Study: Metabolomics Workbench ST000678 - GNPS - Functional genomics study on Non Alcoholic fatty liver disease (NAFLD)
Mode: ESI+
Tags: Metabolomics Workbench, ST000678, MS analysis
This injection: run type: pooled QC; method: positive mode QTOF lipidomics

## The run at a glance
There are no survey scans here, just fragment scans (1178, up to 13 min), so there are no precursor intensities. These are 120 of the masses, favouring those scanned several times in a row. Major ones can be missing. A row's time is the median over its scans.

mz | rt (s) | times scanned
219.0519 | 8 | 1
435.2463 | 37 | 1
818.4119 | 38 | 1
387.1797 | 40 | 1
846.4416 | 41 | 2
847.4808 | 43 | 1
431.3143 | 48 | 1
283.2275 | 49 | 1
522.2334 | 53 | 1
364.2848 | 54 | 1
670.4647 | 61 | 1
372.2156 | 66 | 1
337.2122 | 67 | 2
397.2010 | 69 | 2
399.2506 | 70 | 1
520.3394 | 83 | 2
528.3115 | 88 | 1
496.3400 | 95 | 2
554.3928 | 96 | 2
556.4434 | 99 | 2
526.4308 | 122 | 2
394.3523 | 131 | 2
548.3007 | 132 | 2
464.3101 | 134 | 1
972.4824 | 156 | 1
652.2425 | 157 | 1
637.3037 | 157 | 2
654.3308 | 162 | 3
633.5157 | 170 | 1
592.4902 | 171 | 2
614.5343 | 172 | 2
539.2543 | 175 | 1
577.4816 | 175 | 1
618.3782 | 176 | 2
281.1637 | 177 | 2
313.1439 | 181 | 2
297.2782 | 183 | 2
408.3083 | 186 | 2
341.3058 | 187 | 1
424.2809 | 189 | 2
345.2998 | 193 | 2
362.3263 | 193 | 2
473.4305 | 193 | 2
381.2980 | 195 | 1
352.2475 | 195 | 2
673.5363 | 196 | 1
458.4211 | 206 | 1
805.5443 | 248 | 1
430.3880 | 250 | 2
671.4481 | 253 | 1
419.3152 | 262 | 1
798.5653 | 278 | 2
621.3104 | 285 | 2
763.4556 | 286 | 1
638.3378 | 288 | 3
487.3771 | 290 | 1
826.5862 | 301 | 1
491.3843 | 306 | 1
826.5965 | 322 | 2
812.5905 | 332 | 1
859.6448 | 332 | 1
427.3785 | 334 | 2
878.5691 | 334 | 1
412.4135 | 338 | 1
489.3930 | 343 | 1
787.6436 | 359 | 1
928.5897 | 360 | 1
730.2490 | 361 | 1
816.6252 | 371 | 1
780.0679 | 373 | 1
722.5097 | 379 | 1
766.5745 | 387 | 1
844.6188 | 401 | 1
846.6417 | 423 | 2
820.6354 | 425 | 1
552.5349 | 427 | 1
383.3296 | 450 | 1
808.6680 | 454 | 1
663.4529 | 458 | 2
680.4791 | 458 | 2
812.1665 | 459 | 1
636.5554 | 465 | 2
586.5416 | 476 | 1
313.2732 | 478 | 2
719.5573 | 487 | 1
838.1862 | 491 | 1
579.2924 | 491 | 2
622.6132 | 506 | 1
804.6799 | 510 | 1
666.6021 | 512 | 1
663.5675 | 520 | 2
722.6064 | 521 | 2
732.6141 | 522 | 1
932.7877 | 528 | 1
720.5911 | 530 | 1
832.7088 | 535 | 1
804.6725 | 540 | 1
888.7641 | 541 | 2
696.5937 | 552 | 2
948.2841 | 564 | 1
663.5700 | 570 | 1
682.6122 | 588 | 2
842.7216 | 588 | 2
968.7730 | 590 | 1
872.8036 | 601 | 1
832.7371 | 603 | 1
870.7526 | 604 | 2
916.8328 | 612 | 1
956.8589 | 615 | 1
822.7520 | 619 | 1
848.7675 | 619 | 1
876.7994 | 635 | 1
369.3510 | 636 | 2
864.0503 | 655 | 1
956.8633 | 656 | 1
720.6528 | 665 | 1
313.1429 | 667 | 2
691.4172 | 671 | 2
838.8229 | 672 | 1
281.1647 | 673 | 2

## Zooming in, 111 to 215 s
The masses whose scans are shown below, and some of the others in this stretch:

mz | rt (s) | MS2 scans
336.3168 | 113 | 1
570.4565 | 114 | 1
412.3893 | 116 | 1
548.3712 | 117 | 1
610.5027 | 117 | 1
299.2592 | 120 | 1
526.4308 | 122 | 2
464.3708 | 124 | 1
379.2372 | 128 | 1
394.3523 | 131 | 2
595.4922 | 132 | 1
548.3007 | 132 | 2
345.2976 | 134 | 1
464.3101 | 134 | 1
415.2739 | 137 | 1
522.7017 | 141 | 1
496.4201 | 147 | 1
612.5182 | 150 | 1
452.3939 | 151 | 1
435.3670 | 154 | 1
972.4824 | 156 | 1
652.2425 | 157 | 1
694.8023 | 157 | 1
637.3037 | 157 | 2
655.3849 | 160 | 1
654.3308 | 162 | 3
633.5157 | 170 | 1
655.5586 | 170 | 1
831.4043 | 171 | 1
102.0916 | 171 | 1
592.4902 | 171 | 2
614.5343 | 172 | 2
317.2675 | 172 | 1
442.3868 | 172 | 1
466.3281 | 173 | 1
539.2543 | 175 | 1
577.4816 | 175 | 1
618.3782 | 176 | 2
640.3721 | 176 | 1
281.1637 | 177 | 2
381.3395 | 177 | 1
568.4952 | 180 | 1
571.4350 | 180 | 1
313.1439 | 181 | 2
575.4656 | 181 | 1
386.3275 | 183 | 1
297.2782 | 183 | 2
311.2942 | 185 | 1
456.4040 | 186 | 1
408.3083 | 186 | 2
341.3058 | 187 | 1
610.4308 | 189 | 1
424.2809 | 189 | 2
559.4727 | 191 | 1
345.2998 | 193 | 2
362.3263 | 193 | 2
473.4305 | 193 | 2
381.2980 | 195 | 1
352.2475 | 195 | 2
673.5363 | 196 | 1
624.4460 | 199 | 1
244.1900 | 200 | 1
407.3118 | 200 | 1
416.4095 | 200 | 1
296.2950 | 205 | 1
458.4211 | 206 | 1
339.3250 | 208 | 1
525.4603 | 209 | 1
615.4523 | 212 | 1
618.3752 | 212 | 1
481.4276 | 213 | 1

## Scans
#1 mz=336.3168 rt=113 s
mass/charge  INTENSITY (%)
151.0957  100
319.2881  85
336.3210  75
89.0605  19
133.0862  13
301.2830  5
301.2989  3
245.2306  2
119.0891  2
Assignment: Low-mass fragments fit 133.0862 C6H13O3+, 89.0605 C4H9O2+. Possible markers: 89.0605 (polyethylene glycol unit). No confident formula. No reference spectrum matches.

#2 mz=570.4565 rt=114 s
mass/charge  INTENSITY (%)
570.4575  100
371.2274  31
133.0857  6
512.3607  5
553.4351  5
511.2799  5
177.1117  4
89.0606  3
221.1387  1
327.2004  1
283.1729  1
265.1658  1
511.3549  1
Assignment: C29H64NO9+; most likely C29H60O9 as [M+NH4]+. No structure assigned. Estimated probability 0.96. Class: Organooxygen compounds.
Ranked candidates for C29H60O9 [M+NH4]+: CCCCCCCCCCCC(C)OCCOCCOCCOCCOCCOCCOCCOCCO 0.23 | CCCCCCCCCCCCCOCCOCCOCCOCCOCCOCCOCCOCCO 0.06 | CCCCCCC(CCCCCC)OCCOCCOCCOCCOCCOCCOCCOCCO (in silico) 0.03 | none of these 0.68
Peaks: m/z 570.4575 C29H64NO9+ precursor | m/z 371.2274 C16H35O9+ | m/z 177.1117 C8H17O4+ | m/z 133.0857 C6H13O3+ | m/z 89.0606 C4H9O2+

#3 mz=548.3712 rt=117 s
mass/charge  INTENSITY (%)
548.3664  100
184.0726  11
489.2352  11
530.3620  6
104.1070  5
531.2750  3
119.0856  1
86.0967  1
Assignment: lysophosphatidylcholine; LPC 20:2; C28H54NO7P; [M+H]+.
Peaks: m/z 548.3664 C28H55NO7P+ precursor | m/z 530.3620 C28H53NO6P+ | m/z 184.0726 C5H15NO4P+ | m/z 119.0856 C9H11+ | m/z 104.1070 C5H14NO+ | m/z 86.0967 C5H12N+

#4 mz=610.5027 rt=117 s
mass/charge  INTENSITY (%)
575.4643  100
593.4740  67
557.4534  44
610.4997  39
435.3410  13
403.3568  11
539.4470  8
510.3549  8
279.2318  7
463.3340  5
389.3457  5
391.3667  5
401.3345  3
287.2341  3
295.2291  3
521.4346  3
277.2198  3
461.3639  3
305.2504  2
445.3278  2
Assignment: C36H68NO6+; most likely C36H64O6 as [M+NH4]+. No structure assigned. Estimated probability 0.97.
Peaks: m/z 610.4997 C36H68NO6+ precursor | m/z 593.4740 C36H65O6+ | m/z 575.4643 C36H63O5+ | m/z 557.4534 C36H61O4+ | m/z 539.4470 C36H59O3+ | m/z 403.3568 C27H47O2+ | m/z 279.2318 C18H31O2+

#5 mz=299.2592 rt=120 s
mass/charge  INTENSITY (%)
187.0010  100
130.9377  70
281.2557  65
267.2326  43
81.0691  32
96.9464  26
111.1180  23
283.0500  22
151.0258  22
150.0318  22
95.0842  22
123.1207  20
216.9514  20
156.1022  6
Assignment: Mass differences fit CH4O to 267.2326. Low-mass fragments fit 81.0691 C6H9+. No confident formula. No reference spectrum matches.

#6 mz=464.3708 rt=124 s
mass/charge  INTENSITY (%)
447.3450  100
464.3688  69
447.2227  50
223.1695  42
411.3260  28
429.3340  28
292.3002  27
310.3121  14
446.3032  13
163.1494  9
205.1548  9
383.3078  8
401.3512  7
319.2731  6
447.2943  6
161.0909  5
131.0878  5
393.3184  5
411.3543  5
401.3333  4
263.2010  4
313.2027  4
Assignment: Composition C28H50NO4+; not identified further. Estimated probability 0.97.
Peaks: m/z 464.3688 C28H50NO4+ precursor | m/z 447.3450 C28H47O4+ | m/z 429.3340 C28H45O3+ | m/z 411.3260 C28H43O2+ | m/z 310.3121 C20H40NO+ | m/z 292.3002 C20H38N+ | m/z 263.2010 C17H27O2+ | m/z 223.1695 C14H23O2+

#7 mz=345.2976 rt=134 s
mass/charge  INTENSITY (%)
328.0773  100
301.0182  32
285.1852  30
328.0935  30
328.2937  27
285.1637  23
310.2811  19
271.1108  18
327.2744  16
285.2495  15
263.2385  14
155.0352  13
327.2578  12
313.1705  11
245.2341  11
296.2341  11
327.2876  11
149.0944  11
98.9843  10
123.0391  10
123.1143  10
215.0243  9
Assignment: Mass differences fit H2O to 327.2876. No confident formula. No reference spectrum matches.

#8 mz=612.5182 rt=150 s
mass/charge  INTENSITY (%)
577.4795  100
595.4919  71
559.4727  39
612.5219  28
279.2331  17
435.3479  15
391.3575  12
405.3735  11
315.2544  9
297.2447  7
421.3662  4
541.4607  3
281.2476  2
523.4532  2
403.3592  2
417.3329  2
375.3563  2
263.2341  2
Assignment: C36H70NO6+; most likely C36H66O6 as [M+NH4]+. No structure assigned. Estimated probability 0.86.
Peaks: m/z 612.5219 C36H70NO6+ precursor | m/z 595.4919 C36H67O6+ | m/z 577.4795 C36H65O5+ | m/z 559.4727 C36H63O4+ | m/z 405.3735 C27H49O2+ | m/z 391.3575 C26H47O2+ | m/z 315.2544 C18H35O4+ | m/z 279.2331 C18H31O2+

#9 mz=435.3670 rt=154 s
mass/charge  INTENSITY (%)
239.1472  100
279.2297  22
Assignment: Composition C24H51O6+; not identified further. This ion alone may not settle the call. Estimated probability 0.91.
Peaks: m/z 239.1472 C10H23O6+

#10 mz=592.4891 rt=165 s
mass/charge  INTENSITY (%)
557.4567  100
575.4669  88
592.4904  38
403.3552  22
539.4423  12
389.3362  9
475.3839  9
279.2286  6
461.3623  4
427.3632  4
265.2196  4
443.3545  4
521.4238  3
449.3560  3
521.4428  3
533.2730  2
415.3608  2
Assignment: C36H66NO5+; most likely C36H62O5 as [M+NH4]+. No structure assigned. Estimated probability 0.92.
Peaks: m/z 592.4904 C36H66NO5+ precursor | m/z 575.4669 C36H63O5+ | m/z 557.4567 C36H61O4+ | m/z 539.4423 C36H59O3+ | m/z 461.3623 C29H49O4+ | m/z 403.3552 C27H47O2+

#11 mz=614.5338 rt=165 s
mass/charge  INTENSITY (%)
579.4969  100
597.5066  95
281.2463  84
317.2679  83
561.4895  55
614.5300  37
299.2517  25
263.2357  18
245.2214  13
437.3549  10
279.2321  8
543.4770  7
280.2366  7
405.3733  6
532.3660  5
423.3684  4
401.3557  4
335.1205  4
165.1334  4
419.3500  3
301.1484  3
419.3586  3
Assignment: C36H72NO6+; most likely C36H68O6 as [M+NH4]+. No structure assigned. Estimated probability 0.87.
Peaks: m/z 614.5300 C36H72NO6+ precursor | m/z 597.5066 C36H69O6+ | m/z 579.4969 C36H67O5+ | m/z 561.4895 C36H65O4+ | m/z 543.4770 C36H63O3+ | m/z 317.2679 C18H37O4+ | m/z 281.2463 C18H33O2+ | m/z 279.2321 C18H31O2+ | m/z 263.2357 C18H31O+

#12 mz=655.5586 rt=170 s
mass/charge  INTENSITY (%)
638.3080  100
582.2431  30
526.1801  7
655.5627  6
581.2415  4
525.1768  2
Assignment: Tentative composition C38H75N2O6+. This ion alone may not settle the call. Much of the strong signal is not assigned to this ion.

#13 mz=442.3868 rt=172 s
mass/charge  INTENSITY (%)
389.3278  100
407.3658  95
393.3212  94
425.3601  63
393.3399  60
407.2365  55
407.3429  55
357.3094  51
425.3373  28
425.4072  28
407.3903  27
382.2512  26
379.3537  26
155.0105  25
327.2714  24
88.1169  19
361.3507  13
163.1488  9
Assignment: Mass differences fit NH3 to 425.3601. Low-mass fragments fit 163.1488 C12H19+. No confident formula. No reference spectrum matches.

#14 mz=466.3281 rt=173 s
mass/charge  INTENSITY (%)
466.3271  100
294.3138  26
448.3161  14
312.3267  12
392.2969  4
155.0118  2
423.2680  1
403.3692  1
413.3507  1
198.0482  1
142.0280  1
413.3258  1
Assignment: C23H49NO6P+; most likely C23H48NO6P as [M+H]+. No structure assigned. Estimated probability 0.98. Class: Glycerophospholipids.
Peaks: m/z 466.3271 C23H49NO6P+ precursor | m/z 448.3161 C23H47NO5P+ | m/z 312.3267 C20H42NO+ | m/z 294.3138 C20H40N+

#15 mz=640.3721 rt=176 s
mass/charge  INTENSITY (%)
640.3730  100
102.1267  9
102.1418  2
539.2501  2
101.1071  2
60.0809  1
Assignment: Low-mass fragments fit 102.1267 C6H16N+, 101.1071 C5H13N2+, 60.0809 C3H10N+. No confident formula. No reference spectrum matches.

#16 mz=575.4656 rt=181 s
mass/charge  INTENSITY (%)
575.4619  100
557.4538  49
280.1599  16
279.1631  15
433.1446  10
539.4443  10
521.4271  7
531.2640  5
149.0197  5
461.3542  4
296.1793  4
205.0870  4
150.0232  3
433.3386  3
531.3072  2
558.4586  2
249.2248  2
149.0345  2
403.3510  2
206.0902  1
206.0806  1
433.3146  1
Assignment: Mass differences fit H2O to 557.4538, 2 H2O to 539.4443. No confident formula. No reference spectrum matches.

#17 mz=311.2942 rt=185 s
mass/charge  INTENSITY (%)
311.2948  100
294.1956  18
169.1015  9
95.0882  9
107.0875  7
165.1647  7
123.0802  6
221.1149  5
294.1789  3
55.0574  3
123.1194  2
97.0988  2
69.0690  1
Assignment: Composition C20H39O2+; not identified further. Possibly formed in the source.

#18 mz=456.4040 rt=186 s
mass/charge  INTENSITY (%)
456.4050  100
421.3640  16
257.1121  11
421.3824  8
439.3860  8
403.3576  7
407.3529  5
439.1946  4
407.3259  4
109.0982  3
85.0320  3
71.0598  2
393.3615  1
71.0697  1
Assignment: Tentative composition C27H54NO4+.

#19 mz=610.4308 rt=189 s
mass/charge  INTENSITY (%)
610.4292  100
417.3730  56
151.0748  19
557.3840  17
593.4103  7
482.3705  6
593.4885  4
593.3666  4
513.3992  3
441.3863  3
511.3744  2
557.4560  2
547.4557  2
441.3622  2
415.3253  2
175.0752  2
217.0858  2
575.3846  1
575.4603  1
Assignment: C34H60NO8+; most likely C34H56O8 as [M+NH4]+. No structure assigned. Estimated probability 0.97.
Ranked candidates for C34H56O8 [M+NH4]+: Cc1c(OC2OC(C(=O)O)C(O)C(O)C2O)cc2c(c1C)OC(C)(CCCC(C)CCCC(C)CCCC(C)C)CC2 (in silico) 0.19 | none of these 0.81
Peaks: m/z 610.4292 C34H60NO8+ precursor | m/z 557.3840 C34H53O6+ | m/z 482.3705 C24H52NO8+ | m/z 417.3730 C28H49O2+ | m/z 151.0748 C9H11O2+

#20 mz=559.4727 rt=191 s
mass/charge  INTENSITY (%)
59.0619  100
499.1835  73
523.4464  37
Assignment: Tentative composition C36H63O4+. This ion alone may not settle the call.

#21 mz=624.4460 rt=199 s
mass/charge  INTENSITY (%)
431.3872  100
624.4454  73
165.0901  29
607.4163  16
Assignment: C35H62NO8+; most likely C35H58O8 as [M+NH4]+. No structure assigned. Estimated probability 1.00.
Ranked candidates for C35H58O8 [M+NH4]+: Cc1c(C)c2c(c(C)c1OC1OC(C(=O)O)C(O)C(O)C1O)CCC(C)(CCCC(C)CCCC(C)CCCC(C)C)O2 (in silico) 0.23 | none of these 0.77
Peaks: m/z 624.4454 C35H62NO8+ precursor | m/z 607.4163 C35H59O8+ | m/z 431.3872 C29H51O2+ | m/z 165.0901 C10H13O2+

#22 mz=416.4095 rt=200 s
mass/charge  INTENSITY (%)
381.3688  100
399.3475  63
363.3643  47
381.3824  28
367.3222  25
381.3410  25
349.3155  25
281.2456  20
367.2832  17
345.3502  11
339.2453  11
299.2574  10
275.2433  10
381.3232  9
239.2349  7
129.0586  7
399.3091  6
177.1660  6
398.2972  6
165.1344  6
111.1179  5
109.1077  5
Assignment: Tentative composition C25H54NO3+.

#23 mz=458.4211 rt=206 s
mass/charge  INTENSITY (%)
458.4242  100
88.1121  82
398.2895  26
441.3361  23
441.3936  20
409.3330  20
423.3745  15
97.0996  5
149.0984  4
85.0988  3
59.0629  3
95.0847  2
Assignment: Mass differences fit NH3 to 441.3936. Low-mass fragments fit 88.1121 C5H14N+. No confident formula. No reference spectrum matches.

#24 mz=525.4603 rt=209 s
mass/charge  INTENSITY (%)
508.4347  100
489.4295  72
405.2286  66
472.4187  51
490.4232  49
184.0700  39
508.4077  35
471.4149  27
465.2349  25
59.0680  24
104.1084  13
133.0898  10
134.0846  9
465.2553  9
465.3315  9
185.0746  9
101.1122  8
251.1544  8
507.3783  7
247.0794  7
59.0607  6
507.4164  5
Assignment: Mass differences fit NH3 to 508.4347, H2O + NH3 to 490.4232. Low-mass fragments fit 59.0607 C2H7N2+. No confident formula. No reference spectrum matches.

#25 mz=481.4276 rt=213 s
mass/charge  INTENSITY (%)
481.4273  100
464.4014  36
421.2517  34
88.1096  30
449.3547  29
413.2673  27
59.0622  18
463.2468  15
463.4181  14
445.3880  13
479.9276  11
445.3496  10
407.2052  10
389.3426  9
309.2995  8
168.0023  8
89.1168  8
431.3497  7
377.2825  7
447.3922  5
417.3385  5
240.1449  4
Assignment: Mass differences fit NH3 to 464.4014, H2O to 463.4181. No confident formula. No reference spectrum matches.

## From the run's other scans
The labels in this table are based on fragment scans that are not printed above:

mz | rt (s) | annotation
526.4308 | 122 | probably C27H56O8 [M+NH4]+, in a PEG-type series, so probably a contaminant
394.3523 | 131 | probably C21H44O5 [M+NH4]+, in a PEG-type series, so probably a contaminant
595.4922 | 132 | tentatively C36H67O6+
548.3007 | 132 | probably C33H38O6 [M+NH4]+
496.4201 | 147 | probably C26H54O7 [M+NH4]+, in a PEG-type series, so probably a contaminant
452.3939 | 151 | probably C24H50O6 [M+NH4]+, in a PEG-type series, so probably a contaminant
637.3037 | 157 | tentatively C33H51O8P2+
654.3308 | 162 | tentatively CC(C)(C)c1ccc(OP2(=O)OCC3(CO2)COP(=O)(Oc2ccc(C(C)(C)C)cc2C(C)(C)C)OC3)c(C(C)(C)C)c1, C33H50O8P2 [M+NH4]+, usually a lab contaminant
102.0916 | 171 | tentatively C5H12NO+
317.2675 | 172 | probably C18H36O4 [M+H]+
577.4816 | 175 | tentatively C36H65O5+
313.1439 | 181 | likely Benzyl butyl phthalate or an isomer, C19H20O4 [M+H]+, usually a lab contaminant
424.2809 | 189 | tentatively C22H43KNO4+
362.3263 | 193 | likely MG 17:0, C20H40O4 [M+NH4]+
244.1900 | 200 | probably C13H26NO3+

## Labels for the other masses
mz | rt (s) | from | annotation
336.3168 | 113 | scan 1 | unknown
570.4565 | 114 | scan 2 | probably C29H60O9 [M+NH4]+, in a PEG-type series, so probably a contaminant
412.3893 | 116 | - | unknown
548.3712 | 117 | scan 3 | LPC 20:2, C28H54NO7P [M+H]+
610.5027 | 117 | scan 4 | probably C36H64O6 [M+NH4]+
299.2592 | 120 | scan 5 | unknown
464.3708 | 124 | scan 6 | C28H50NO4+
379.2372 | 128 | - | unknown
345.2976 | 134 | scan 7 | unknown
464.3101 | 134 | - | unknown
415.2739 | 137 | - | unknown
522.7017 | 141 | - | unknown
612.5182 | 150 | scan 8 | probably C36H66O6 [M+NH4]+
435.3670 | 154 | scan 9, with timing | probably [M+H]+ of the molecule that gives 452.3939 (C24H50O6), in a PEG-type series, so probably a contaminant
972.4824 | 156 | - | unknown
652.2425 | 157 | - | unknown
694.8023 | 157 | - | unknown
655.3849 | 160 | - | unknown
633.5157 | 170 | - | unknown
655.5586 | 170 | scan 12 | tentatively C38H75N2O6+ (the spectrum may be mixed)
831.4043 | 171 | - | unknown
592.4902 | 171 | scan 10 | probably C36H62O5 [M+NH4]+
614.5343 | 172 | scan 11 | probably C36H68O6 [M+NH4]+
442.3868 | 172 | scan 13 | unknown
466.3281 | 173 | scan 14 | probably C23H48NO6P [M+H]+
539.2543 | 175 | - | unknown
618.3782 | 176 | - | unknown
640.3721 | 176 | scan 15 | unknown
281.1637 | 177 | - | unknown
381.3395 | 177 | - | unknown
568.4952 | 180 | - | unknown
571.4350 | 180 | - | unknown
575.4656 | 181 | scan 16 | unknown
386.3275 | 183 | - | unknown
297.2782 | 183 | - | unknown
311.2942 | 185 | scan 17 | probably C20H39O2+
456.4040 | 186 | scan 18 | tentatively C27H54NO4+
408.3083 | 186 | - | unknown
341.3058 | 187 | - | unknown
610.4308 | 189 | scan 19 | probably C34H56O8 [M+NH4]+
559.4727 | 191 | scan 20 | tentatively C36H63O4+
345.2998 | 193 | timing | probably [M+H]+ of the molecule that gives 362.3263 (likely MG 17:0)
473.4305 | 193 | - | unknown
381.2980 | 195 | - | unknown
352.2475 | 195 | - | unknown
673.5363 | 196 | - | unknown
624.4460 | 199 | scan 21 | probably C35H58O8 [M+NH4]+
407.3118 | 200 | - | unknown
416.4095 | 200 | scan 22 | tentatively C25H54NO3+
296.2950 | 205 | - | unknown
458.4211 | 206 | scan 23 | unknown
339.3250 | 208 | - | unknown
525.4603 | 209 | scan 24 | unknown
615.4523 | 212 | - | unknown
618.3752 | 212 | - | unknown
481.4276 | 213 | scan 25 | unknown

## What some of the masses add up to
- At 151 s, 2 masses probably come from one molecule, C24H50O6, in a PEG-type series, so probably a contaminant: 452.3939 [M+NH4]+ and 435.3670 [M+H]+.
- At 193 s, 2 masses probably come from one molecule, likely MG 17:0 (C20H40O4): 362.3263 [M+NH4]+ and 345.2998 [M+H]+.